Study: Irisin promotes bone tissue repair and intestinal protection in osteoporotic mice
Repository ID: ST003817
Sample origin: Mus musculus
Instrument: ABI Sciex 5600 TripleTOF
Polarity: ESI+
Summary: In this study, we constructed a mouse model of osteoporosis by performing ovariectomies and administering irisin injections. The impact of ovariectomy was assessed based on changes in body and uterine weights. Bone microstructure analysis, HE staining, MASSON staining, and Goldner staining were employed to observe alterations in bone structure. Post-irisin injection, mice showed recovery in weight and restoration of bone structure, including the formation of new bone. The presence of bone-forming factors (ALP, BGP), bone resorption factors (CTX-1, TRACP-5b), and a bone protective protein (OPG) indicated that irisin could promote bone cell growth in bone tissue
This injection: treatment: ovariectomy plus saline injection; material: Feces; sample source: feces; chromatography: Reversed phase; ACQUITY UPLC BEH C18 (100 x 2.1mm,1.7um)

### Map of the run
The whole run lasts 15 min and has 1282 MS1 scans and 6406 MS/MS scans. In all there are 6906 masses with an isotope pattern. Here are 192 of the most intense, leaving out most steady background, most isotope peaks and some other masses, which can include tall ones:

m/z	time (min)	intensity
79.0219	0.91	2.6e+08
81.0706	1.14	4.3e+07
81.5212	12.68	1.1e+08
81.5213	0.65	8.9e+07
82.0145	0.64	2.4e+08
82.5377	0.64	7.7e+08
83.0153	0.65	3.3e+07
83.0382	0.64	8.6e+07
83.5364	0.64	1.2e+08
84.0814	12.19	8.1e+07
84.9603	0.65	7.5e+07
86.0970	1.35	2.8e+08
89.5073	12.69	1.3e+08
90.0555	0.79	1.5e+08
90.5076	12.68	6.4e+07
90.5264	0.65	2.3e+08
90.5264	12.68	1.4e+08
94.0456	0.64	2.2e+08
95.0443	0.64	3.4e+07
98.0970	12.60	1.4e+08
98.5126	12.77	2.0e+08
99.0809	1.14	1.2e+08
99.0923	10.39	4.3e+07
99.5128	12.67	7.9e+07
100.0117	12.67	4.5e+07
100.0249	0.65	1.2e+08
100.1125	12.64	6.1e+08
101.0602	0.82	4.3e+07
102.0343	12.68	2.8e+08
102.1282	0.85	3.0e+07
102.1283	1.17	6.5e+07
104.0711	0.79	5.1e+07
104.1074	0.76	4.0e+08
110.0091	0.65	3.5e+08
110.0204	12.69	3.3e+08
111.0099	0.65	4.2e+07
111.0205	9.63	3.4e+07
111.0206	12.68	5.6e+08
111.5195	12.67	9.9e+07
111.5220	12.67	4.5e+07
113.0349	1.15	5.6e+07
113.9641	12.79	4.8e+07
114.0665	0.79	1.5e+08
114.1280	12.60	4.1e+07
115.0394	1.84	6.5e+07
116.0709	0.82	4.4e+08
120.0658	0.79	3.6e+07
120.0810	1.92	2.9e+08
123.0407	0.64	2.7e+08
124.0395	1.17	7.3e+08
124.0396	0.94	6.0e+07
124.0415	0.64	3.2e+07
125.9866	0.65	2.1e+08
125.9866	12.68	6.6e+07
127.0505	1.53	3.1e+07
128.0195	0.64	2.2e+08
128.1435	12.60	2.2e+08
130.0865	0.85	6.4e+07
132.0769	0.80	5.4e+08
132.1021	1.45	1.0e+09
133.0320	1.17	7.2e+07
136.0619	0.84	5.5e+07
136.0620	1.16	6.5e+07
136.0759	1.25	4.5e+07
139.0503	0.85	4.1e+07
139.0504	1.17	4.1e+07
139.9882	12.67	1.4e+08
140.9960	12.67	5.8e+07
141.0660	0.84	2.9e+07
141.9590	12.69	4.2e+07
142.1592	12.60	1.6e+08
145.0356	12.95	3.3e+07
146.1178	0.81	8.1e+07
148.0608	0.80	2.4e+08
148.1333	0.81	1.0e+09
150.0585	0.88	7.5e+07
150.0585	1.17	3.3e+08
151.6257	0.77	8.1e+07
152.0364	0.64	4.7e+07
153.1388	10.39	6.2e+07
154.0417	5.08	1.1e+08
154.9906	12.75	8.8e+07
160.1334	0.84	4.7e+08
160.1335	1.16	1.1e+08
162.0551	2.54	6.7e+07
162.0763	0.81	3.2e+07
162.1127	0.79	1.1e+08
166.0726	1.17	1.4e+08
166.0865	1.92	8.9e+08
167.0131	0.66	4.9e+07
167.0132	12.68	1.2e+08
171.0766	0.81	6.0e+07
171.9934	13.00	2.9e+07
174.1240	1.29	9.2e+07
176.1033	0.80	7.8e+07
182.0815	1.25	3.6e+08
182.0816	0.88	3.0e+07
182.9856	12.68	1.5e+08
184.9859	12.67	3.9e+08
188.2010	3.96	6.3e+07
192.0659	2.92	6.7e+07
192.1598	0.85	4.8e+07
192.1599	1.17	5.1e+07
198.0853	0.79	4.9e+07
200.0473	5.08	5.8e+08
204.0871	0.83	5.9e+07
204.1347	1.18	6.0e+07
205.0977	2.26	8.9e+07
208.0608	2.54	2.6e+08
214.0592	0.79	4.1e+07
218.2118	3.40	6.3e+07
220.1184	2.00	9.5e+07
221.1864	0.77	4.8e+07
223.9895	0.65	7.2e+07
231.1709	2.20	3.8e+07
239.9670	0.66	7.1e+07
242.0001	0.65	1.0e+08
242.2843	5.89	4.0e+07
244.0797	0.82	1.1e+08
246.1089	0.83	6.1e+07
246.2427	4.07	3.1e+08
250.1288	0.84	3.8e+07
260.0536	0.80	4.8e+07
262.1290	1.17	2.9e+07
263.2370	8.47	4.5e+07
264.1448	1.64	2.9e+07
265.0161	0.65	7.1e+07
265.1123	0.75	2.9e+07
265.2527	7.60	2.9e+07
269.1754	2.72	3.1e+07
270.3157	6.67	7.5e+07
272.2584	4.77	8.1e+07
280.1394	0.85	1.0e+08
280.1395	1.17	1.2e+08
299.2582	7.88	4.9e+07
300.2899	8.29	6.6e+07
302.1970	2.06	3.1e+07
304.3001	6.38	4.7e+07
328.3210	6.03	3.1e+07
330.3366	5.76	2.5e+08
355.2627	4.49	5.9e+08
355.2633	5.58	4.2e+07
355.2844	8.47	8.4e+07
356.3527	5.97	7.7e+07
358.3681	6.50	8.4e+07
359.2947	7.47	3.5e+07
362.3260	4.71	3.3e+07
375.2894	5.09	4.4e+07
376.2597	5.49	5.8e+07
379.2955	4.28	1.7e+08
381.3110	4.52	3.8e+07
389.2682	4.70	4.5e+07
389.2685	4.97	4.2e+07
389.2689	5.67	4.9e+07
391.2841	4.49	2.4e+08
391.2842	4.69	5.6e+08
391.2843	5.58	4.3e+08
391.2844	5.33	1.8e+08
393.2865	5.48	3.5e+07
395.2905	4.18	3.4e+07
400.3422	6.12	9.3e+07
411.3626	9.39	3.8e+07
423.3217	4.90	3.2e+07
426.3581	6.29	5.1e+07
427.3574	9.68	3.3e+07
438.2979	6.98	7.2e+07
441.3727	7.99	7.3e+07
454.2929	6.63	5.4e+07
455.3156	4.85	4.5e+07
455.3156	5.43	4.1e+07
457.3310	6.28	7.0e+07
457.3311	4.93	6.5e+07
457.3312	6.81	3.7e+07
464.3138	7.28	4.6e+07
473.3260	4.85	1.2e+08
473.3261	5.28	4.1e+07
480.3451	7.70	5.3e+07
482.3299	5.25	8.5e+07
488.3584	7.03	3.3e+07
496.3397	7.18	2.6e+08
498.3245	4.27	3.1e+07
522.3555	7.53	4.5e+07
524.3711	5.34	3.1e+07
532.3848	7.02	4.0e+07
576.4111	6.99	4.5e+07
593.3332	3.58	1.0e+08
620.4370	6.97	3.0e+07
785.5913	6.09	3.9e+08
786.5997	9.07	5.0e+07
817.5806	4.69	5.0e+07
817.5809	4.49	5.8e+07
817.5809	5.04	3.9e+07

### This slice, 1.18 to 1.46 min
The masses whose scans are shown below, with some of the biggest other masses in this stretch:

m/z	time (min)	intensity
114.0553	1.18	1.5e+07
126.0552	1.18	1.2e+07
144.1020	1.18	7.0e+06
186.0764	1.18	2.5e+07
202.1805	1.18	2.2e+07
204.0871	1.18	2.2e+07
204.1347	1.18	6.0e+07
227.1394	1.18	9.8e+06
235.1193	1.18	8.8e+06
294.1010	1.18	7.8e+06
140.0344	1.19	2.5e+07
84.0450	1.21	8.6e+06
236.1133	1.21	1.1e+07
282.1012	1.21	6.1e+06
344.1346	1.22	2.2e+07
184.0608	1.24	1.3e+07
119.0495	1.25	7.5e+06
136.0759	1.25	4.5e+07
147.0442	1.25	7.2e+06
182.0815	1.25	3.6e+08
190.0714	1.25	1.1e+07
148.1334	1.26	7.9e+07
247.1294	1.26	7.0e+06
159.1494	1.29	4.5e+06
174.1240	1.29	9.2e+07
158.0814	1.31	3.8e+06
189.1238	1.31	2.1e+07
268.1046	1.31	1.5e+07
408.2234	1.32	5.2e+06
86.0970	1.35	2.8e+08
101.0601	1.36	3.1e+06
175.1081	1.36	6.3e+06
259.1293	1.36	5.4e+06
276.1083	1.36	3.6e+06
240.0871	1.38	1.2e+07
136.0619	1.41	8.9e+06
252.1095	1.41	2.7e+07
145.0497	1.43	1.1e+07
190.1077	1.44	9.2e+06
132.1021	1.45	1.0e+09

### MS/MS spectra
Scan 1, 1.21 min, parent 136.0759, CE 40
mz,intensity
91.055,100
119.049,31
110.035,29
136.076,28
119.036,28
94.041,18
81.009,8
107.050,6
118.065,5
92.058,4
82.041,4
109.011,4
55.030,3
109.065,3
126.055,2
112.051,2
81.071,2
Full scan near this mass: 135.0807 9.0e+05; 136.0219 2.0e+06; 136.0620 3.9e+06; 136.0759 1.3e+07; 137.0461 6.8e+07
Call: The ion is C8H10NO+. A better scan would help confirm this.
Annotated peaks:
- 91.055 C7H7+
- 94.041 C6H6O+•
- 107.050 C7H7O+
- 118.065 C8H8N+
- 119.049 C8H7O+
- 136.076 precursor

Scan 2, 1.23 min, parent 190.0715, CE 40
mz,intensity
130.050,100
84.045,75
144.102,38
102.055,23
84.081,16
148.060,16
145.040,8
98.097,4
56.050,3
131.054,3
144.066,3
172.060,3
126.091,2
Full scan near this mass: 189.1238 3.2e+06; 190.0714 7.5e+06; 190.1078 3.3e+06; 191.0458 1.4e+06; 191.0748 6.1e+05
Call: Level 2: N-acetyl-dl-glutamic acid | C7H11NO5 | [M+H]+ | CC(=O)NC(CCC(=O)O)C(=O)O.
Annotated peaks:
- 56.050 C3H6N+
- 84.045 C4H6NO+
- 84.081 C5H10N+
- 102.055 C4H8NO2+
- 130.050 C5H8NO3+ from *CC(NC(C)=O)C(=O)O
- 144.066 C6H10NO3+
- 148.060 C5H10NO4+
- 172.060 C7H10NO4+

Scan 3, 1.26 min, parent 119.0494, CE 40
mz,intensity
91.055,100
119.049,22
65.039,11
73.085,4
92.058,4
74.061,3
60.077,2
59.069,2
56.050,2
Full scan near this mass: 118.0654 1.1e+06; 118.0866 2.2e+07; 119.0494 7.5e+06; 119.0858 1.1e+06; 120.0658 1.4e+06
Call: The ion is C8H7O+. Possibly formed in the source.
Annotated peaks:
- 65.039 C5H5+
- 91.055 C7H7+
- 119.049 precursor

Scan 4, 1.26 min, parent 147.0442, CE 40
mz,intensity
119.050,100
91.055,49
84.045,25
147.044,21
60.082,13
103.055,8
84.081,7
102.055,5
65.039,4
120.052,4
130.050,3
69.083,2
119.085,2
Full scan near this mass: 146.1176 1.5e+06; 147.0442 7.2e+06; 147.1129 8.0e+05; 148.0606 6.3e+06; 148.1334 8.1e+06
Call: The ion is C9H7O2+. Possibly formed in the source.
Annotated peaks:
- 65.039 C5H5+
- 91.055 C7H7+
- 103.055 C8H7+
- 119.050 C8H7O+
- 147.044 precursor

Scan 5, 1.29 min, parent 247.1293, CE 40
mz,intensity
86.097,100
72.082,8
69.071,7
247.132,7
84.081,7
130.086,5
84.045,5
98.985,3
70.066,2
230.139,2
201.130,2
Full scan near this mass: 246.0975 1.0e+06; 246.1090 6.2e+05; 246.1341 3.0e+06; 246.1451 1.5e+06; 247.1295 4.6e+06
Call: Ion C10H19N2O5+, likely [M+H]+ of C10H18N2O5; structure open.
Annotated peaks:
- 69.071 C5H9+
- 72.082 C4H10N+
- 84.045 C4H6NO+
- 84.081 C5H10N+
- 86.097 C5H12N+
- 130.086 C6H12NO2+
- 247.132 precursor
Structure candidates for C10H18N2O5 [M+H]+, most likely first:
- Ile-Asp, CCC(C)C(N)C(=O)NC(CC(=O)O)C(=O)O (14%)
- Leu-Asp, CC(C)CC(N)C(=O)NC(CC(=O)O)C(=O)O (12%)
- Asp-Ile, CCC(C)C(NC(=O)C(N)CC(=O)O)C(=O)O (3%)
- other (71%)

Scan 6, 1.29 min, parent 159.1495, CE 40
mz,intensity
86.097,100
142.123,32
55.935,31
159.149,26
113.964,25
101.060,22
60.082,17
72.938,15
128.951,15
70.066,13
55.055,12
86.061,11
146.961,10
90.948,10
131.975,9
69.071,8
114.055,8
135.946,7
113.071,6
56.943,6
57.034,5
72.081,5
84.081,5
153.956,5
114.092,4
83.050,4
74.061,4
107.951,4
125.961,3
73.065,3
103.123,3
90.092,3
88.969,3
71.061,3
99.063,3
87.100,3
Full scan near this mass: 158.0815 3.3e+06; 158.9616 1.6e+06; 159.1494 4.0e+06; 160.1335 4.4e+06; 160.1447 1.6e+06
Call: [M+H]+ of C8H18N2O, probably C3:0 Cadaverine, CCC(=O)NCCCCCN. Class: Carboxylic acids and derivatives.
Annotated peaks:
- 55.055 C4H7+
- 57.034 C3H5O+
- 60.082 C3H10N+
- 69.071 C5H9+
- 70.066 C4H8N+
- 72.081 C4H10N+ from *CCCCN
- 83.050 C5H7O+
- 84.081 C5H10N+
- 86.061 C4H8NO+ from *CNC(=O)CC
- 86.097 C5H12N+ from *CCCCCN
- 114.092 C6H12NO+
- 142.123 C8H16NO+
- 159.149 precursor
Structure candidates for C8H18N2O [M+H]+, most likely first:
- C3:0 Cadaverine, CCC(=O)NCCCCCN (89%)
- other (11%)

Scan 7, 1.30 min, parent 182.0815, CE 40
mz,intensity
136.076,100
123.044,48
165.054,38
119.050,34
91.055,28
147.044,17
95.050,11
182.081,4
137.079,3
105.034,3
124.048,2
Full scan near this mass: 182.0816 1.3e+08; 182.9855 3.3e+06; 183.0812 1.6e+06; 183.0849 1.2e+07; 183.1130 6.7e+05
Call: The ion is C9H12NO3+.
Annotated peaks:
- 91.055 C7H7+
- 95.050 C6H7O+
- 119.050 C8H7O+
- 123.044 C7H7O2+
- 136.076 C8H10NO+
- 147.044 C9H7O2+
- 165.054 C9H9O3+
- 182.081 precursor

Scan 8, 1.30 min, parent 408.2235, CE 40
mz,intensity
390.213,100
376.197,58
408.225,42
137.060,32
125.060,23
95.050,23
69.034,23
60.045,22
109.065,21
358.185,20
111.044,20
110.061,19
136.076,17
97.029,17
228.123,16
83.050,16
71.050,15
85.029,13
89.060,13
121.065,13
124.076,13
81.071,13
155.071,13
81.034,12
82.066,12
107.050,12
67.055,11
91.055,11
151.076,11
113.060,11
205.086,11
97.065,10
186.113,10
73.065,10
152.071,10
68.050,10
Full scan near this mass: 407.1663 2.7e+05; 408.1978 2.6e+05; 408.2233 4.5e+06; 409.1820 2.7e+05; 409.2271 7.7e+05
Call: Tentative composition C18H34NO9+.
Annotated peaks:
- 60.045 C2H6NO+
- 67.055 C5H7+
- 68.050 C4H6N+
- 69.034 C4H5O+
- 71.050 C4H7O+
- 73.065 C4H9O+
- 81.034 C5H5O+
- 81.071 C6H9+
- 82.066 C5H8N+
- 83.050 C5H7O+
- 85.029 C4H5O2+
- 89.060 C4H9O2+
- 91.055 C7H7+
- 95.050 C6H7O+
- 97.029 C5H5O2+
- 97.065 C6H9O+
- 107.050 C7H7O+
- 109.065 C7H9O+
- 110.061 C6H8NO+
- 111.044 C6H7O2+
- 113.060 C6H9O2+
- 121.065 C8H9O+
- 124.076 C7H10NO+
- 125.060 C7H9O2+
- 136.076 C8H10NO+
- 137.060 C8H9O2+
- 151.076 C9H11O2+
- 152.071 C8H10NO2+
- 155.071 C8H11O3+
- 186.113 C9H16NO3+
- 205.086 C12H13O3+
- 376.197 C17H30NO8+
- 390.213 C18H32NO8+
- 408.225 precursor

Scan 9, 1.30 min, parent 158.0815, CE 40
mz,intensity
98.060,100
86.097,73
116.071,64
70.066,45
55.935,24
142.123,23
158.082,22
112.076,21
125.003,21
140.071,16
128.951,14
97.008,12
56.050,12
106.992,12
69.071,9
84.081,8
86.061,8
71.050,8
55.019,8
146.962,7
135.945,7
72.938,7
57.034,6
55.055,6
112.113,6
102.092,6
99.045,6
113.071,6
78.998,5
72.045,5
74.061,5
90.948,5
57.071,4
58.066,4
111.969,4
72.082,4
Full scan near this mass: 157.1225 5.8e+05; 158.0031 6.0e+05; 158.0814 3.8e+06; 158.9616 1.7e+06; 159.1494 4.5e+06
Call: The ion is C7H12NO3+.
Annotated peaks:
- 55.019 C3H3O+
- 55.055 C4H7+
- 56.050 C3H6N+
- 57.034 C3H5O+
- 57.071 C4H9+
- 58.066 C3H8N+
- 69.071 C5H9+
- 70.066 C4H8N+
- 71.050 C4H7O+
- 72.045 C3H6NO+
- 72.082 C4H10N+
- 74.061 C3H8NO+
- 84.081 C5H10N+
- 86.061 C4H8NO+
- 86.097 C5H12N+
- 98.060 C5H8NO+
- 99.045 C5H7O2+
- 102.092 C5H12NO+
- 112.076 C6H10NO+
- 116.071 C5H10NO2+
- 140.071 C7H10NO2+
- 158.082 precursor
Structure candidates for C7H11NO3 [M+H]+, most likely first:
- N-acetylproline, CC(=O)N1CCCC1C(=O)O (14%)
- 1-acetylpyrrolidine-3-carboxylic acid, CC(=O)N1CCC(C(=O)O)C1 (5%)
- other (81%)

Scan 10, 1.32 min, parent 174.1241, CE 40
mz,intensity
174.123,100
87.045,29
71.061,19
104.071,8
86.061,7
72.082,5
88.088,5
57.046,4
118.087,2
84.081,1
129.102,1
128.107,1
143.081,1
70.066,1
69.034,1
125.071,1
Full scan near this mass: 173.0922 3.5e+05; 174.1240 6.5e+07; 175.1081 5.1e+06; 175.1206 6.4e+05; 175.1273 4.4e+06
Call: Ion C7H16N3O2+, likely [M+H]+ of C7H15N3O2; structure open.
Annotated peaks:
- 57.046 C2H5N2+
- 71.061 C3H7N2+
- 72.082 C4H10N+
- 84.081 C5H10N+
- 86.061 C4H8NO+
- 87.045 C4H7O2+
- 88.088 C3H10N3+
- 104.071 C4H10NO2+
- 118.087 C5H12NO2+
- 129.102 C6H13N2O+
- 174.123 precursor
Structure candidates for C7H15N3O2 [M+H]+, most likely first:
- 4-[[amino(dimethylamino)methylidene]amino]butanoic acid, CN(C)C(N)=NCCCC(=O)O (13%)
- other (87%)

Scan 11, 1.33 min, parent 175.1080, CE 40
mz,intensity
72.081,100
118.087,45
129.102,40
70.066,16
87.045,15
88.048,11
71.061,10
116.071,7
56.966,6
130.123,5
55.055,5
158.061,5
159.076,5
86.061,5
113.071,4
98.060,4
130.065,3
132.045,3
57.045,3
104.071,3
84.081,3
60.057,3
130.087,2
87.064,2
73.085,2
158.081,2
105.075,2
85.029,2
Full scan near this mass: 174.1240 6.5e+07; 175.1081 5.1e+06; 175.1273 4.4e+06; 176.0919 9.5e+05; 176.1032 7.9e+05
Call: [M+H]+ of C7H14N2O3. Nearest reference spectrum Gly-Val, CC(C)C(NC(=O)CN)C(=O)O; the fit is partial, so an isomer is as likely.
Annotated peaks:
- 55.055 C4H7+
- 70.066 C4H8N+
- 72.081 C4H10N+
- 84.081 C5H10N+
- 87.045 C4H7O2+
- 98.060 C5H8NO+
- 104.071 C4H10NO2+
- 113.071 C5H9N2O+
- 116.071 C5H10NO2+
- 118.087 C5H12NO2+
- 129.102 C6H13N2O+
- 130.087 C6H12NO2+
- 159.076 C6H11N2O3+

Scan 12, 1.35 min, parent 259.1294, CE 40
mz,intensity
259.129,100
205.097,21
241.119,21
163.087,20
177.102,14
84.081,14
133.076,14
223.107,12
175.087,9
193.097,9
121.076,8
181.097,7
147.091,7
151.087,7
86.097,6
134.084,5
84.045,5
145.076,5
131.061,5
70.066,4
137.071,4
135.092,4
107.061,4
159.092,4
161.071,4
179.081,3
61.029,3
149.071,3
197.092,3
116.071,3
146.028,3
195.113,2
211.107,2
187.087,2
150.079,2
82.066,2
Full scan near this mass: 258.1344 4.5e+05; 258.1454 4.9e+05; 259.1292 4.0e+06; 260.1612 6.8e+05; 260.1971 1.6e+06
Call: The ion is C11H19N2O5+.
Annotated peaks:
- 61.029 C2H5O2+
- 70.066 C4H8N+
- 82.066 C5H8N+
- 84.045 C4H6NO+
- 84.081 C5H10N+
- 86.097 C5H12N+
- 107.061 C6H7N2+
- 116.071 C5H10NO2+
- 121.076 C7H9N2+
- 131.061 C8H7N2+
- 133.076 C8H9N2+
- 134.084 C8H10N2+•
- 135.092 C8H11N2+
- 137.071 C7H9N2O+
- 145.076 C9H9N2+
- 147.091 C9H11N2+
- 149.071 C8H9N2O+
- 150.079 C8H10N2O+•
- 151.087 C8H11N2O+
- 159.092 C10H11N2+
- 161.071 C9H9N2O+
- 163.087 C9H11N2O+
- 175.087 C10H11N2O+
- 177.102 C10H13N2O+
- 179.081 C9H11N2O2+
- 181.097 C9H13N2O2+
- 187.087 C11H11N2O+
- 193.097 C10H13N2O2+
- 195.113 C10H15N2O2+
- 197.092 C9H13N2O3+
- 241.119 C11H17N2O4+
- 259.129 precursor

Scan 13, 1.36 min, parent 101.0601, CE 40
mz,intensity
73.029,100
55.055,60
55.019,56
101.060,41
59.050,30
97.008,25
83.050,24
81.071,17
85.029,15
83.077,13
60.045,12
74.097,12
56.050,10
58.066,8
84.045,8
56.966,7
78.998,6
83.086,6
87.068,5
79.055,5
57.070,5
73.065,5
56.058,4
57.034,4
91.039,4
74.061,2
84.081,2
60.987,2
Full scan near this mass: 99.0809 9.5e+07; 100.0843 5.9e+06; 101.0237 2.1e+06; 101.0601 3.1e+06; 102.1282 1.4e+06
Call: Ion C5H9O2+, likely [M+H]+ of C5H8O2; structure open.
Annotated peaks:
- 55.019 C3H3O+
- 55.055 C4H7+
- 57.070 C4H9+
- 59.050 C3H7O+
- 73.029 C3H5O2+
- 73.065 C4H9O+
- 83.050 C5H7O+
- 85.029 C4H5O2+
- 101.060 precursor

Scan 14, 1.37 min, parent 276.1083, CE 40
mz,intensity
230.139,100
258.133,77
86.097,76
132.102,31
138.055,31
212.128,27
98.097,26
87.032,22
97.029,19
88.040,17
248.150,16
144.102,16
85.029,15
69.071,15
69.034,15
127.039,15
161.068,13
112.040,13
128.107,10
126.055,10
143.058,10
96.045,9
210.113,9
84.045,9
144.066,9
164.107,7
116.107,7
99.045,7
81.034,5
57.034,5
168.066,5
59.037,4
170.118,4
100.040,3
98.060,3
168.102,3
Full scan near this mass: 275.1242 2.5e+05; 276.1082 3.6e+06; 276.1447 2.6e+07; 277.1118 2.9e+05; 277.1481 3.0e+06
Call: The ion is C11H18NO7+. A better scan would help confirm this. The spectrum may be mixed.
Annotated peaks:
- 57.034 C3H5O+
- 69.034 C4H5O+
- 69.071 C5H9+
- 81.034 C5H5O+
- 84.045 C4H6NO+
- 85.029 C4H5O2+
- 86.097 C5H12N+
- 88.040 C3H6NO2+
- 96.045 C5H6NO+
- 97.029 C5H5O2+
- 98.097 C6H12N+
- 99.045 C5H7O2+
- 112.040 C5H6NO2+
- 116.107 C6H14NO+
- 126.055 C6H8NO2+
- 127.039 C6H7O3+
- 128.107 C7H14NO+
- 132.102 C6H14NO2+
- 138.055 C7H8NO2+
- 144.066 C6H10NO3+
- 144.102 C7H14NO2+
- 164.107 C10H14NO+
- 168.066 C8H10NO3+
Structure candidates, most likely first:
- CC(O)=NC1C2OCC(O2)C(O)C1OC(C)C(=O)O as [M+H]+ (16%)
- N-Acetylmuramic Acid, CC(=O)NC1C(O)OC(CO)C(O)C1OC(C)C(=O)O as [M+H-H2O]+ (15%)
- other (69%)

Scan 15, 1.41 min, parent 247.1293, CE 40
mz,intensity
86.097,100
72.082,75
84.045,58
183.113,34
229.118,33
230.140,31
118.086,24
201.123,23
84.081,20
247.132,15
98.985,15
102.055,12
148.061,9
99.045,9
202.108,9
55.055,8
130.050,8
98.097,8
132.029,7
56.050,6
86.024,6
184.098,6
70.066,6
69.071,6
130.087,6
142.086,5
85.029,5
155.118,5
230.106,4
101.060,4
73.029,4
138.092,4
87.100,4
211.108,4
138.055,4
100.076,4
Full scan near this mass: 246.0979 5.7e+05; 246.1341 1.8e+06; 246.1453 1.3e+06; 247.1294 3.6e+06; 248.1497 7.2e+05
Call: Ion C10H19N2O5+, likely [M+H]+ of C10H18N2O5; structure open.
Annotated peaks:
- 55.055 C4H7+
- 56.050 C3H6N+
- 69.071 C5H9+
- 70.066 C4H8N+
- 72.082 C4H10N+
- 73.029 C3H5O2+
- 84.045 C4H6NO+
- 84.081 C5H10N+
- 85.029 C4H5O2+
- 86.024 C3H4NO2+
- 86.097 C5H12N+
- 98.097 C6H12N+
- 99.045 C5H7O2+
- 101.060 C5H9O2+
- 102.055 C4H8NO2+
- 118.086 C5H12NO2+
- 130.050 C5H8NO3+
- 130.087 C6H12NO2+
- 132.029 C4H6NO4+
- 138.092 C8H12NO+
- 142.086 C7H12NO2+
- 148.061 C5H10NO4+
- 155.118 C8H15N2O+
- 183.113 C9H15N2O2+
- 184.098 C9H14NO3+
- 202.108 C9H16NO4+
- 229.118 C10H17N2O4+
- 247.132 precursor
Structure candidates for C10H18N2O5 [M+H]+, most likely first:
- Ile-Asp, CCC(C)C(N)C(=O)NC(CC(=O)O)C(=O)O (13%)
- Leu-Asp, CC(C)CC(N)C(=O)NC(CC(=O)O)C(=O)O (11%)
- Asp-Ile, CCC(C)C(NC(=O)C(N)CC(=O)O)C(=O)O (7%)
- other (69%)

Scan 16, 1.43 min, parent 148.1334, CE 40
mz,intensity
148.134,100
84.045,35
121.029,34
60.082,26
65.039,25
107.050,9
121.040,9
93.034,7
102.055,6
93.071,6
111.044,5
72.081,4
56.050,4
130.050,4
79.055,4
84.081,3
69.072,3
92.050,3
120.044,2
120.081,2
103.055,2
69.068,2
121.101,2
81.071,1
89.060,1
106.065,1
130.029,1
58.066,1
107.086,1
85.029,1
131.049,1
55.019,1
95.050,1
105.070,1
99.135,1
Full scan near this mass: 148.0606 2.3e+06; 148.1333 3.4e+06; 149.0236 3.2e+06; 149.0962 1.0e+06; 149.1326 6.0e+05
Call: The ion is C7H18NO2+.

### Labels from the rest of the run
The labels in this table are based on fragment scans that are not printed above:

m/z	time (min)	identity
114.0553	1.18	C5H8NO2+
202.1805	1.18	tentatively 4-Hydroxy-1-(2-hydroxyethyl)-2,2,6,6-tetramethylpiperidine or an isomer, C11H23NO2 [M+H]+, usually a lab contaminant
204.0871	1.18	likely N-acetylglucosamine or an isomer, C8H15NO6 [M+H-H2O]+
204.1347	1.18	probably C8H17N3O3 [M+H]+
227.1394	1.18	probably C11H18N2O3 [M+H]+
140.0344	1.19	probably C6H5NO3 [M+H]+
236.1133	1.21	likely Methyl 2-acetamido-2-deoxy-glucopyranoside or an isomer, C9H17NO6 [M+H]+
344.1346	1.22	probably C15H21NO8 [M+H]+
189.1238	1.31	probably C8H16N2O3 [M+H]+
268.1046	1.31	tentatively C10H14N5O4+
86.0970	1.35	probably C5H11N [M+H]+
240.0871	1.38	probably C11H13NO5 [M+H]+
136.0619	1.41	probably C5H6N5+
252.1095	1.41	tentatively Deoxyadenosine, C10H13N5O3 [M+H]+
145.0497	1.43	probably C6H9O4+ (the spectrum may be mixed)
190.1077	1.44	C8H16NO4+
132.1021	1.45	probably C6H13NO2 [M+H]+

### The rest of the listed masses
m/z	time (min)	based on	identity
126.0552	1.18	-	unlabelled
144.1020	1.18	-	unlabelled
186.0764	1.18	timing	probably [M+H-2H2O]+ of the molecule that gives 204.0871 (likely N-acetylglucosamine or an isomer)
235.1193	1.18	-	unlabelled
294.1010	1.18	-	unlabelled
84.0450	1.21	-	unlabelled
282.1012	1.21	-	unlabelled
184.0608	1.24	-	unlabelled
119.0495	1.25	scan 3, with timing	C8H7O+, probably an in-source fragment of the molecule that gives 182.0815 (C9H12NO3+)
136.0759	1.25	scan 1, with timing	C8H10NO+, probably an in-source fragment of the molecule that gives 182.0815 (C9H12NO3+)
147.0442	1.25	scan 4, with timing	C9H7O2+, probably an in-source fragment of the molecule that gives 182.0815 (C9H12NO3+)
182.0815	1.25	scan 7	C9H12NO3+
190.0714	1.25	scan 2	putatively N-acetyl-dl-glutamic acid, C7H11NO5 [M+H]+
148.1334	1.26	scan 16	probably C7H18NO2+
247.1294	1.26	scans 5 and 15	probably C10H18N2O5 [M+H]+
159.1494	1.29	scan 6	likely C3:0 Cadaverine, C8H18N2O [M+H]+
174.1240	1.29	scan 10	probably C7H15N3O2 [M+H]+
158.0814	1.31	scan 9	C7H12NO3+
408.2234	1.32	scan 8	tentatively C18H34NO9+
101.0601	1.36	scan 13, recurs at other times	probably C5H8O2 [M+H]+ (perhaps background, or a peak's tail)
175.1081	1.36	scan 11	tentatively Gly-Val or an isomer, C7H14N2O3 [M+H]+
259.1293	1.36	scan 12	C11H19N2O5+
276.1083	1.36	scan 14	probably C11H18NO7+ (the spectrum may be mixed)

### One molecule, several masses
- At 1.18 min, 2 masses probably come from one molecule, likely N-acetylglucosamine or an isomer (C8H15NO6): 204.0871 [M+H-H2O]+ and 186.0764 [M+H-2H2O]+.